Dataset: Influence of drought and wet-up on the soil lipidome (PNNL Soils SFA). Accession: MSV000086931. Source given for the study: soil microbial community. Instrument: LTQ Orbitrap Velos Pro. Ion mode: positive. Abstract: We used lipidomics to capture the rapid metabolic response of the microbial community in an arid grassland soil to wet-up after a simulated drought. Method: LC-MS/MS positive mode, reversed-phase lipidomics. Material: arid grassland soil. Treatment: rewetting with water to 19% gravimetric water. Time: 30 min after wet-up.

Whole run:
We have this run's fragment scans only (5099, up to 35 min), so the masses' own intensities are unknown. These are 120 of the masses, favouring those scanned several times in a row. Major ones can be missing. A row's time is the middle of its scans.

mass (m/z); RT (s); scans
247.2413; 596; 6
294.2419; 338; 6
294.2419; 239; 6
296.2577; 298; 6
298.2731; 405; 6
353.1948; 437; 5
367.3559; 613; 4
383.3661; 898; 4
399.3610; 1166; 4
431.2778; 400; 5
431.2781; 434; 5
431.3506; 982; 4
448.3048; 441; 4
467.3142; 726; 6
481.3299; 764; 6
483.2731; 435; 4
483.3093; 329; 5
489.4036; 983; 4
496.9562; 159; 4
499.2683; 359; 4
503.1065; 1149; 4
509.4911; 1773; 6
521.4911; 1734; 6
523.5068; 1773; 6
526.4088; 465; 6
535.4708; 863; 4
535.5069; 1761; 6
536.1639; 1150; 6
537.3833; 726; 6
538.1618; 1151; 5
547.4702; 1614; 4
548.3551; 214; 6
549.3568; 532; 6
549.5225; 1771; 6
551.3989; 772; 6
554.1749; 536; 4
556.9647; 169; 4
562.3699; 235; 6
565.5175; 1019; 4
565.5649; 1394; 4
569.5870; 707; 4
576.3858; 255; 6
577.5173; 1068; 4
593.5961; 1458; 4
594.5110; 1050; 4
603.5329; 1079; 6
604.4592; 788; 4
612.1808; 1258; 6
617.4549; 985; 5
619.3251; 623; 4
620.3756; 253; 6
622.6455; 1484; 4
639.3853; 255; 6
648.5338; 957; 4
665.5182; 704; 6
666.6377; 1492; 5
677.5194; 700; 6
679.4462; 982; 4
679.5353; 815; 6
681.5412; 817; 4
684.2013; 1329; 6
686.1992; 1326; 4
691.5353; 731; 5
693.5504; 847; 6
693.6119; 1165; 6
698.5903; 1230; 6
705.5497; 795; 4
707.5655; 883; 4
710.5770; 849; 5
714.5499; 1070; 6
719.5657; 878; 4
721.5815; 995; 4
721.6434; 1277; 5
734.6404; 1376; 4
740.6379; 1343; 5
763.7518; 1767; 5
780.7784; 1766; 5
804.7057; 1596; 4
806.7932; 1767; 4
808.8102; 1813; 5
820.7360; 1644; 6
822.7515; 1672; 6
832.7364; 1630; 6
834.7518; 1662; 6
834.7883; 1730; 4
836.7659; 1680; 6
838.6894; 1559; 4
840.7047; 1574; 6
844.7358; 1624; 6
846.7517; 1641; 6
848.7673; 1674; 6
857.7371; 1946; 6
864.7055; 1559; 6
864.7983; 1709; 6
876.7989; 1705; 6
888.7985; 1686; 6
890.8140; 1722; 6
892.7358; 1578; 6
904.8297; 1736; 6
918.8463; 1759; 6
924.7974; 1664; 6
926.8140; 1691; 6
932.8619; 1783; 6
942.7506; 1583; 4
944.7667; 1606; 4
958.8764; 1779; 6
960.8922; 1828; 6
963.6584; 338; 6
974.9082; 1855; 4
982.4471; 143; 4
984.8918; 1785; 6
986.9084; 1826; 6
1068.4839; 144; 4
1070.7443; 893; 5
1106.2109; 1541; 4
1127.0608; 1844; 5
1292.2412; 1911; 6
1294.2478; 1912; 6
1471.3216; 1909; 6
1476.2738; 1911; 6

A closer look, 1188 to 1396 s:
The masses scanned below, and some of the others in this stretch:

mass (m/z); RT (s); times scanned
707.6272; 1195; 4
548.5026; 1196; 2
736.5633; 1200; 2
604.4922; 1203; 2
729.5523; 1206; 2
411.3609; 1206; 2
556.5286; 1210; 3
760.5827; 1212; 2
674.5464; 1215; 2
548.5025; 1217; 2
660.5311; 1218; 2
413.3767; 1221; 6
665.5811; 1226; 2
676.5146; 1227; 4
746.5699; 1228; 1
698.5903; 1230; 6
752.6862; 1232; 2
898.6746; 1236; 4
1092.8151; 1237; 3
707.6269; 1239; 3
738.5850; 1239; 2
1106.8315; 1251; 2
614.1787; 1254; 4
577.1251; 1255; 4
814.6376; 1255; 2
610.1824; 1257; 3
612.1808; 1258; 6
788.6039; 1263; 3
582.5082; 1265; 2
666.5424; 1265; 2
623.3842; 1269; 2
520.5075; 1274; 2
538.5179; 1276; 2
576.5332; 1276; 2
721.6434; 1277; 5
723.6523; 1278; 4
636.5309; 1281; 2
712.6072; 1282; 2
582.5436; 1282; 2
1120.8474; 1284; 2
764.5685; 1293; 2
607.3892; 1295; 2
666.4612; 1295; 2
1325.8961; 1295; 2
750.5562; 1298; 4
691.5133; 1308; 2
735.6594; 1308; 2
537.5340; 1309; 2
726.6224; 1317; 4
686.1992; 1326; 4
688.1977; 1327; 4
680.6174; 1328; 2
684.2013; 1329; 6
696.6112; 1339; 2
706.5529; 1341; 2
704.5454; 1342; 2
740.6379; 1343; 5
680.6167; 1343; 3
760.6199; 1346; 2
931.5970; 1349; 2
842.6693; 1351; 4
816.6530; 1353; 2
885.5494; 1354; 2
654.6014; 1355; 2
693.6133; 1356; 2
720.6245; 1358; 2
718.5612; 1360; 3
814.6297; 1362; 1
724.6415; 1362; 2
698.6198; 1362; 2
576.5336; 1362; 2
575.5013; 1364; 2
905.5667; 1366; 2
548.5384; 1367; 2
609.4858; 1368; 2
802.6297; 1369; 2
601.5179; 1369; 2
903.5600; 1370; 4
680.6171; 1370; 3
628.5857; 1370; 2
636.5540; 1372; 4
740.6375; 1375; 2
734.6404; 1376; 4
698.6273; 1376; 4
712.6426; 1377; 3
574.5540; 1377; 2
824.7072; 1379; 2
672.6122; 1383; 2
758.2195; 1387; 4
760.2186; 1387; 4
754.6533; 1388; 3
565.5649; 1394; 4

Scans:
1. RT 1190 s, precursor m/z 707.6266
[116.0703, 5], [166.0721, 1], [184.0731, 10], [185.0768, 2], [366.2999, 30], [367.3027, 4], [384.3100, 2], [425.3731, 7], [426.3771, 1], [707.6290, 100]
Ranked ion formulas (unconfirmed): C43H83N2O5+ 0.76. Assuming C43H83N2O5+: peaks explained: 425.3731 C25H49N2O3+, 384.3100 C22H42NO4+, 366.2999 C22H40NO3+, 116.0703 C5H10NO2+. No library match.

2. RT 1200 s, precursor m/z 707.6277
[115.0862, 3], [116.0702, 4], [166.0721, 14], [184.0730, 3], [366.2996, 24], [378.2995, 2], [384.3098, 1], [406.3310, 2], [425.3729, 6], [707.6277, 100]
Ion formula probably C43H83N2O5+.
Annotated peaks:
115.0862 C5H11N2O+
116.0702 C5H10NO2+
366.2996 C22H40NO3+
378.2995 C23H40NO3+
384.3098 C22H42NO4+
406.3310 C25H44NO3+
425.3729 C25H49N2O3+
707.6277 C43H83N2O5+ precursor
Chance of each structure for C43H82N2O5 [M+H]+:
CCCCCCCCC=CCCCCCCCC(=O)OC(CCCCCCCCCCC)CCCCCCCC(=O)NC(CCCN)C(=O)O (0.41)
CCCCCCCCC=CC(CCCCCCC(=O)NC(CCCN)C(=O)O)OC(=O)CCCCCCCCCCCCCCCCCCC (0.05)
something else (0.54)

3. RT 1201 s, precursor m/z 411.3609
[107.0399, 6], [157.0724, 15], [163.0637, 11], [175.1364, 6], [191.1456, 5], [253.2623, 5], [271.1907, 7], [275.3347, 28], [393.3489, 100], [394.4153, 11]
Likely formula C29H46O ([M+H]+, ion C29H47O+).
Annotated peaks:
393.3489 C29H45+ (H2O lost)
Chance of each structure for C29H46O [M+H]+:
4,4-Dimethylcholesta-8,14,24-trienol, CC(C)=CCCC(C)C1CC=C2C3=C(CCC21C)C1(C)CCC(O)C(C)(C)C1CC3 (0.36)
something else (0.64)

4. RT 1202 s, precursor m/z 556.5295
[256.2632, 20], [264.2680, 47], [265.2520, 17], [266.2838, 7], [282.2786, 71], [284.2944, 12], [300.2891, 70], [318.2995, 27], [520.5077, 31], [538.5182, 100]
Probably Cer 34:0;O3, C34H69NO4, as [M+H]+.
Annotated peaks:
256.2632 C16H34NO+
264.2680 C18H34N+
265.2520 C18H33O+
266.2838 C18H36N+
282.2786 C18H36NO+
284.2944 C18H38NO+
300.2891 C18H38NO2+
318.2995 C18H40NO3+
520.5077 C34H66NO2+ (2 H2O lost)
538.5182 C34H68NO3+ (H2O lost)

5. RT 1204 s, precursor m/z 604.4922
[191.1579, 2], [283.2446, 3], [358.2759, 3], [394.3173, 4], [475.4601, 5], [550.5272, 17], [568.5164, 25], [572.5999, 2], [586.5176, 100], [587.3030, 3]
The ion is C37H66NO5+. This scan alone may not settle the call. Much of the strong signal is not assigned to this ion.

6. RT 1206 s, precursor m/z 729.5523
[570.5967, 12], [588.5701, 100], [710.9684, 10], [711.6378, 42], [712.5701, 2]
A weak lead: PE-Cer 38:3;O3, C40H77N2O7P, [M+H]+. This scan alone may not settle the call.
Annotated peaks:
588.5701 C39H74NO2+

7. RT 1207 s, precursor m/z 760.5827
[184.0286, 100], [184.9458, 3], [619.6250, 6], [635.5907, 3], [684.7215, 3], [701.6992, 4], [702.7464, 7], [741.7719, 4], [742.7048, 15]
Ion formula probably C42H83NO8P+. Likely class: Glycerophospholipids.
Annotated peaks:
184.0286 C8H9O3P+•

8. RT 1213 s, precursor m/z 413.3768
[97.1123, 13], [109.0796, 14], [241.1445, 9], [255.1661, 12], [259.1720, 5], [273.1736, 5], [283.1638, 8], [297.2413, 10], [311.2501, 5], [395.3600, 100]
Ion formula probably C29H49O+. This scan alone may not settle the call. Much of the strong signal is not assigned to this ion.

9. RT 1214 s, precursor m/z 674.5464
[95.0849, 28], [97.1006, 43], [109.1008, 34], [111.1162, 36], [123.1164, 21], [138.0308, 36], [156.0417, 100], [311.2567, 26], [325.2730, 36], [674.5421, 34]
Likely formula C38H76NO6P ([M+H]+, ion C38H77NO6P+).
Annotated peaks:
95.0849 C7H11+
97.1006 C7H13+
109.1008 C8H13+
111.1162 C8H15+
123.1164 C9H15+
138.0308 C3H9NO3P+
156.0417 C3H11NO4P+
311.2567 C19H35O3+
325.2730 C20H37O3+
674.5421 C38H77NO6P+ precursor

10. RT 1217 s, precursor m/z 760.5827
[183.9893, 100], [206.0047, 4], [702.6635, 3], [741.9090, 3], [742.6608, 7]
Ion formula probably C42H83NO8P+. This scan alone may not settle the call.

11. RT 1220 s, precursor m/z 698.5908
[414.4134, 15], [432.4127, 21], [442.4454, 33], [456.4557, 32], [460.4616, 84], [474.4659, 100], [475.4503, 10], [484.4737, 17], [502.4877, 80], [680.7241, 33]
The ion is C41H80NO7+. This scan alone may not settle the call.

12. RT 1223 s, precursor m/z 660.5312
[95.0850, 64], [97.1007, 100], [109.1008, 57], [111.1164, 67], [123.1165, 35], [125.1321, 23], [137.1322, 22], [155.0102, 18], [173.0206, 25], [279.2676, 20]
A weak lead: PE O-32:2, C37H74NO6P, [M+H]+.
Annotated peaks:
95.0850 C7H11+
97.1007 C7H13+
109.1008 C8H13+
111.1164 C8H15+
123.1165 C9H15+
125.1321 C9H17+
137.1322 C10H17+
155.0102 C3H8O5P+
173.0206 C3H10O6P+
279.2676 C19H35O+

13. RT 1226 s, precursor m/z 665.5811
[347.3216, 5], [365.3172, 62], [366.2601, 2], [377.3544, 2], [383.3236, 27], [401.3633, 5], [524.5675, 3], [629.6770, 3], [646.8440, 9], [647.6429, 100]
The ion is C40H77N2O5+. This scan alone may not settle the call. Much of the strong signal is not assigned to this ion.

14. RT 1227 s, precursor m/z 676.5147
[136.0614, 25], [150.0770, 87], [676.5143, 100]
Reads as inorganic or metal-containing ion. This scan alone may not settle the call.

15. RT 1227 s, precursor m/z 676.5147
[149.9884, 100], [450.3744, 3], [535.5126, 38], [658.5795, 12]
Reads as inorganic or metal-containing ion. This scan alone may not settle the call.

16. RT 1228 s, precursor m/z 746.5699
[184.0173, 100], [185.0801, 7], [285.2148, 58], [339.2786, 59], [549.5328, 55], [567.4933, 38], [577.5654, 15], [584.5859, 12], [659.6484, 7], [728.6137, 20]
Ion formula probably C41H81NO8P+. This scan alone may not settle the call.

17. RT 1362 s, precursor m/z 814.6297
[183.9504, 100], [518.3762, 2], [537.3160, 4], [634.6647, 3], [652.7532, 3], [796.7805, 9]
Ion formula probably C46H89NO8P+. Much of the strong signal is not assigned to this ion.

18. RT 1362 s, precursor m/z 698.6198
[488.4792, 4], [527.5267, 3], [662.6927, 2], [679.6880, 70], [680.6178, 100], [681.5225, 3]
Reads as inorganic or metal-containing ion.

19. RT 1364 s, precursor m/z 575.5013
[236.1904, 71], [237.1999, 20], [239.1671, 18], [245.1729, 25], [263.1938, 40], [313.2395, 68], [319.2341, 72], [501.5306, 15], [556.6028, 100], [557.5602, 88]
The ion is C37H67O4+. This scan alone may not settle the call. Much of the strong signal is not assigned to this ion.

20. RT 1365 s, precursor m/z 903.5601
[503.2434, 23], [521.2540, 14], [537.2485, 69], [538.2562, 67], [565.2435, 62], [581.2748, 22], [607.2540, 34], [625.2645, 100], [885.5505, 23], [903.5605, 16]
Tentatively C=Cc1c(C)c2cc3nc(c4c5nc(cc6[nH]c(cc1[nH]2)c(C)c6CC)C(C)=C5C(=O)OC4(O)C(=O)OC)C(CCC(=O)OCC=C(C)CCCC(C)CCCC(C)CCCC(C)C)C3C or a related isomer (C55H74N4O7, [M+H]+).
Annotated peaks:
537.2485 C32H33N4O4+
538.2562 C34H36NO5+
565.2435 C33H33N4O5+
581.2748 C34H37N4O5+
607.2540 C35H35N4O6+
625.2645 C35H37N4O7+
885.5505 C55H73N4O6+ (H2O lost)
903.5605 C55H75N4O7+ precursor

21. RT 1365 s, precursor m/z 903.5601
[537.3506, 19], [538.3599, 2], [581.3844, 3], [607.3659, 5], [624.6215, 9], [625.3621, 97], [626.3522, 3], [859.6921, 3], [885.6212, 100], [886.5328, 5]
Ion formula probably C55H75N4O7+. This scan alone may not settle the call.
Annotated peaks:
607.3659 C43H47N2O+
625.3621 C39H49N2O5+
886.5328 C55H72N3O7+ (NH3 lost)

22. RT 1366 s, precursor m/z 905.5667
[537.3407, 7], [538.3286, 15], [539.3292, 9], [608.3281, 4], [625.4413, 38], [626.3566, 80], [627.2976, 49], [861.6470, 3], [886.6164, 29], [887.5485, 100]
Ion formula probably C55H75N4O7+. What was isolated is the M+2 isotope of that ion.

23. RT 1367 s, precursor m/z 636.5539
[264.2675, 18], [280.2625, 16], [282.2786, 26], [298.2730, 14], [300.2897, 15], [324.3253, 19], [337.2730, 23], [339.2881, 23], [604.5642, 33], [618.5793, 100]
The ion is C39H74NO5+.
Annotated peaks:
264.2675 C18H34N+
280.2625 C18H34NO+
282.2786 C18H36NO+
298.2730 C18H36NO2+
300.2897 C18H38NO2+
324.3253 C21H42NO+
337.2730 C21H37O3+
339.2881 C21H39O3+

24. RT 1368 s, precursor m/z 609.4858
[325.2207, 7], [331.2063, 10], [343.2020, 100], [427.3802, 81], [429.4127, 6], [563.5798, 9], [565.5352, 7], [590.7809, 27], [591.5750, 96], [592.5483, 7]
The ion is C40H65O4+. This scan alone may not settle the call. Much of the strong signal is not assigned to this ion.

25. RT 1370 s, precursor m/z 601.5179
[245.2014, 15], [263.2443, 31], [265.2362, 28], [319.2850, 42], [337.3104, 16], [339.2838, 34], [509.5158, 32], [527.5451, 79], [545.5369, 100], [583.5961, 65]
Ion formula probably C39H69O4+. This scan alone may not settle the call. Much of the strong signal is not assigned to this ion.

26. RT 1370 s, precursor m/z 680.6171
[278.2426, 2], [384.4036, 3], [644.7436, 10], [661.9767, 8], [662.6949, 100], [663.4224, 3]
Reads as inorganic or metal-containing ion.

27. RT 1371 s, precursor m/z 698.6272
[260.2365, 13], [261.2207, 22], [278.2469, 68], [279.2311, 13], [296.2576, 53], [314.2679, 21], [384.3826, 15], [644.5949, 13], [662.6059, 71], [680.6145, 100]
Likely formula C42H83NO6 ([M+H]+, ion C42H84NO6+).
Annotated peaks:
260.2365 C18H30N+
261.2207 C18H29O+
278.2469 C18H32NO+
279.2311 C18H31O2+
296.2576 C18H34NO2+
314.2679 C18H36NO3+
384.3826 C24H50NO2+
644.5949 C42H78NO3+ (3 H2O lost)
662.6059 C42H80NO4+ (2 H2O lost)
680.6145 C42H82NO5+ (H2O lost)

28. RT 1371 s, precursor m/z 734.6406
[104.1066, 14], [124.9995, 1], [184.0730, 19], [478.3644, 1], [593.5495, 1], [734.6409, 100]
A weak lead: PC O-34:0, C42H88NO6P, [M+H]+.
Annotated peaks:
104.1066 C5H14NO+
184.0730 C5H15NO4P+
734.6409 C42H89NO6P+ precursor

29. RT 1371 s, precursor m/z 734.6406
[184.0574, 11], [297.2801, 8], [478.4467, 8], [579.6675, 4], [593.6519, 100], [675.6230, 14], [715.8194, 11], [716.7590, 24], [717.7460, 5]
Ion formula probably C42H89NO6P+. This scan alone may not settle the call.

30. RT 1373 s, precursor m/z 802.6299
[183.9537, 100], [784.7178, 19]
Ion formula probably C45H89NO8P+. This scan alone may not settle the call. Much of the strong signal is not assigned to this ion.

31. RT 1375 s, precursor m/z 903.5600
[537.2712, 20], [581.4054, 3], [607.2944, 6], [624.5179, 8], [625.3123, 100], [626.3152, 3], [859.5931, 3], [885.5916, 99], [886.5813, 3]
Tentatively C=Cc1c(C)c2cc3nc(c4c5nc(cc6[nH]c(cc1[nH]2)c(C)c6CC)C(C)=C5C(=O)OC4(O)C(=O)OC)C(CCC(=O)OCC=C(C)CCCC(C)CCCC(C)CCCC(C)C)C3C or a related isomer (C55H74N4O7, [M+H]+). This scan alone may not settle the call.
Annotated peaks:
625.3123 C39H45O7+

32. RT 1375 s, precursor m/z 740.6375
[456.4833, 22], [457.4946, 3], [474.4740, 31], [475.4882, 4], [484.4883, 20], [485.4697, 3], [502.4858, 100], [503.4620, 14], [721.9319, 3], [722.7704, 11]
The ion is C44H86NO7+. This scan alone may not settle the call.

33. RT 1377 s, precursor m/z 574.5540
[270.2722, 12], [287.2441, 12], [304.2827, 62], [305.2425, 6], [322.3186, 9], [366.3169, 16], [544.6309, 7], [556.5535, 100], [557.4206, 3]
Ion formula probably C38H72NO2+. This scan alone may not settle the call. Much of the strong signal is not assigned to this ion.

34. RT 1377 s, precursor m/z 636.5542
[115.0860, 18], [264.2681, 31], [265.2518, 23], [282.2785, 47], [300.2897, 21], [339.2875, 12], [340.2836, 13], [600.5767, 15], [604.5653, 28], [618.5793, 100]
The ion is C39H74NO5+. Likely class: Glycerolipids.
Annotated peaks:
264.2681 C18H34N+
265.2518 C18H33O+
282.2785 C18H36NO+
300.2897 C18H38NO2+
339.2875 C21H39O3+
340.2836 C20H38NO3+

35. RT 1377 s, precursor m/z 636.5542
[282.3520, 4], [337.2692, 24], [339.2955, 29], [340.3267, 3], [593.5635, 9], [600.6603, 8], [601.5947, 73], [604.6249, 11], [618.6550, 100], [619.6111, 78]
Ion formula probably C39H74NO5+. Much of the strong signal is not assigned to this ion.

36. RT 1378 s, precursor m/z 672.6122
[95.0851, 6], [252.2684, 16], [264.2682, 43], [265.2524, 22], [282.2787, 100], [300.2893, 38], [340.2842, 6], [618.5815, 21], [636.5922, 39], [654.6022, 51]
A weak lead: Cer 40:0;O5, C40H81NO6, [M+H]+.
Annotated peaks:
95.0851 C7H11+
252.2684 C17H34N+
264.2682 C18H34N+
265.2524 C18H33O+
282.2787 C18H36NO+
300.2893 C18H38NO2+
340.2842 C20H38NO3+
618.5815 C40H76NO3+ (3 H2O lost)
636.5922 C40H78NO4+ (2 H2O lost)
654.6022 C40H80NO5+ (H2O lost)

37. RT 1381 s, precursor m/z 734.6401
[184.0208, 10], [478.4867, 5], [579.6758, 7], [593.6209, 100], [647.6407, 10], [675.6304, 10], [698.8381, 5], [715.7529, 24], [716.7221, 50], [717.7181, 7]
Ion formula probably C42H89NO6P+. This scan alone may not settle the call.
Annotated peaks:
593.6209 C40H81O2+

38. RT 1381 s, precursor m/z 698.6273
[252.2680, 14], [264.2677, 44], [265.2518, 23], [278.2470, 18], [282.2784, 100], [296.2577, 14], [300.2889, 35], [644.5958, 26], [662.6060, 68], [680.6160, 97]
Likely formula C42H83NO6 ([M+H]+, ion C42H84NO6+).
Annotated peaks:
252.2680 C17H34N+
264.2677 C18H34N+
265.2518 C18H33O+
278.2470 C18H32NO+
282.2784 C18H36NO+
296.2577 C18H34NO2+
300.2889 C18H38NO2+
644.5958 C42H78NO3+ (3 H2O lost)
662.6060 C42H80NO4+ (2 H2O lost)
680.6160 C42H82NO5+ (H2O lost)

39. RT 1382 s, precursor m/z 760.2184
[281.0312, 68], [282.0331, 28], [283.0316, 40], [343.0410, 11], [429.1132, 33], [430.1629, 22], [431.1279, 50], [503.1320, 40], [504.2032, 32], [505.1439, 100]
Reads as siloxane background ion. This scan alone may not settle the call.

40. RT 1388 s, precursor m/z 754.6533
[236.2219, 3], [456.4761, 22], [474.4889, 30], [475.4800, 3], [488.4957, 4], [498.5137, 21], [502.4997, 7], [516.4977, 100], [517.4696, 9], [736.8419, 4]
Likely formula C45H87NO7 ([M+H]+, ion C45H88NO7+). This scan alone may not settle the call.
Annotated peaks:
456.4761 C29H62NO2+
498.5137 C36H66+•
516.4977 C31H66NO4+

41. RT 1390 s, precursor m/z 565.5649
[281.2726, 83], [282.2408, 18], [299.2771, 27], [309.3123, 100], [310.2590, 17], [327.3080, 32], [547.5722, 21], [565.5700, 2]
Ion formula probably C36H73N2O2+. This scan alone may not settle the call.

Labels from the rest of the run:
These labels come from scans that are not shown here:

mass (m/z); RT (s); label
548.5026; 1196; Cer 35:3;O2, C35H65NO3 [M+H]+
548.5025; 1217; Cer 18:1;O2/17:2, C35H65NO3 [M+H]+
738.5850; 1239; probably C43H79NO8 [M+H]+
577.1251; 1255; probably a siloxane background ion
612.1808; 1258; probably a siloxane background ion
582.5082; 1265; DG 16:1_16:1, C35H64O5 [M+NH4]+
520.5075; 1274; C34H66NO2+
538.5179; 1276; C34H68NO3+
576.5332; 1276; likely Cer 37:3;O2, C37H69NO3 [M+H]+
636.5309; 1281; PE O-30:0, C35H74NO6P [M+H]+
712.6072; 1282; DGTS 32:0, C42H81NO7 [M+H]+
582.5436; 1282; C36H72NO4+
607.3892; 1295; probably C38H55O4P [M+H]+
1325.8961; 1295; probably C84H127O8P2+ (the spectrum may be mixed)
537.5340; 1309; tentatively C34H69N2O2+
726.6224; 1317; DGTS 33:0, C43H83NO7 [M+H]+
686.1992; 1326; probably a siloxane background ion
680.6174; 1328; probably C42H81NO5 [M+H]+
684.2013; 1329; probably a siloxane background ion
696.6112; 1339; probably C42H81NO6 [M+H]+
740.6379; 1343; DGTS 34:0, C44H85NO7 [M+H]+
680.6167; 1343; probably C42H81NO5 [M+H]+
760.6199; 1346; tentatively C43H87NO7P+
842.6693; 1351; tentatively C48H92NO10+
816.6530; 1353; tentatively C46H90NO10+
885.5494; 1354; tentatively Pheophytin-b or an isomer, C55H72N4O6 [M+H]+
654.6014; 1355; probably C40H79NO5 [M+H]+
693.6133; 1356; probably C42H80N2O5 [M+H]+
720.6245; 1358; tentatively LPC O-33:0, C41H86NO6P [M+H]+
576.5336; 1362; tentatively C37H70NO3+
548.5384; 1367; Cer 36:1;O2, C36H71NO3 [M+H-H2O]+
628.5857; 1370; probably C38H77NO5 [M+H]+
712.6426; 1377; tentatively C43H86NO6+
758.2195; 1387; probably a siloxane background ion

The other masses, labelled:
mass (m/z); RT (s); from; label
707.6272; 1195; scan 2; tentatively C43H83N2O5+
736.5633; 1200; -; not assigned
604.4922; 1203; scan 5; probably C37H66NO5+ (the spectrum may be mixed)
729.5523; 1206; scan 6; tentatively PE-Cer 38:3;O3, C40H77N2O7P [M+H]+
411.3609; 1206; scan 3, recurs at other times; probably C29H46O [M+H]+ (perhaps background, or a peak's tail)
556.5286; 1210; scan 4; likely Cer 34:0;O3, C34H69NO4 [M+H]+
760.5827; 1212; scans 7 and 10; tentatively C42H83NO8P+
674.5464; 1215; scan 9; probably C38H76NO6P [M+H]+
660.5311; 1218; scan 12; tentatively PE O-32:2, C37H74NO6P [M+H]+
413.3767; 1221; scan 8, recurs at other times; tentatively C29H49O+ (the spectrum may be mixed) (perhaps background, or a peak's tail)
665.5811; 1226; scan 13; probably C40H77N2O5+ (the spectrum may be mixed)
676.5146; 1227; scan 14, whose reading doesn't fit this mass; not assigned
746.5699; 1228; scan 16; tentatively C41H81NO8P+
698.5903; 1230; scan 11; probably C41H80NO7+
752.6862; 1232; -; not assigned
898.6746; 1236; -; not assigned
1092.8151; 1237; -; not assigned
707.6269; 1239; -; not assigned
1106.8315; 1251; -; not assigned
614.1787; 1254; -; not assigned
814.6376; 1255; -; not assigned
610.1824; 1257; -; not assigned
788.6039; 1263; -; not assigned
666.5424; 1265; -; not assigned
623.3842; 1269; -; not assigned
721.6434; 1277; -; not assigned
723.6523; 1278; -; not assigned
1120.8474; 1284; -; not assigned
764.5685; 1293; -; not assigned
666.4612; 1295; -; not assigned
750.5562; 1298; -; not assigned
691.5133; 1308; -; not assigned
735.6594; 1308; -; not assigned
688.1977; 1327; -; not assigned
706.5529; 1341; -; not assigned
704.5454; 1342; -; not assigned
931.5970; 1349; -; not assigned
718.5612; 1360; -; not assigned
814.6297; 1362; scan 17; tentatively C46H89NO8P+ (the spectrum may be mixed)
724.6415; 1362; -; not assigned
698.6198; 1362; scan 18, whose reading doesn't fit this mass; not assigned
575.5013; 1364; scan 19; probably C37H67O4+ (the spectrum may be mixed)
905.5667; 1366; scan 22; perhaps an isotope peak of C55H75N4O7+
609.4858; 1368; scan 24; probably C40H65O4+ (the spectrum may be mixed)
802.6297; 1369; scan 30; tentatively C45H89NO8P+ (the spectrum may be mixed)
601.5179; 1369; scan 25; tentatively C39H69O4+ (the spectrum may be mixed)
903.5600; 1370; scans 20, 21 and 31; tentatively C=Cc1c(C)c2cc3nc(c4c5nc(cc6[nH]c(cc1[nH]2)c(C)c6CC)C(C)=C5C(=O)OC4(O)C(=O)OC)C(CCC(=O)OCC=C(C)CCCC(C)CCCC(C)CCCC(C)C)C3C or an isomer, C55H74N4O7 [M+H]+
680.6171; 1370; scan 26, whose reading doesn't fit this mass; not assigned
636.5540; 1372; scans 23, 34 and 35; C39H74NO5+
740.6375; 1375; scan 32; probably C44H86NO7+
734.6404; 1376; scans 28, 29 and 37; tentatively PC O-34:0, C42H88NO6P [M+H]+
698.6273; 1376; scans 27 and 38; probably C42H83NO6 [M+H]+
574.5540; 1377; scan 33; tentatively C38H72NO2+ (the spectrum may be mixed)
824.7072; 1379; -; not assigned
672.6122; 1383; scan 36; tentatively Cer 40:0;O5, C40H81NO6 [M+H]+
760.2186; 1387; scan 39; probably a siloxane background ion
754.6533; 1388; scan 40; probably C45H87NO7 [M+H]+
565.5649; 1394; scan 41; tentatively C36H73N2O2+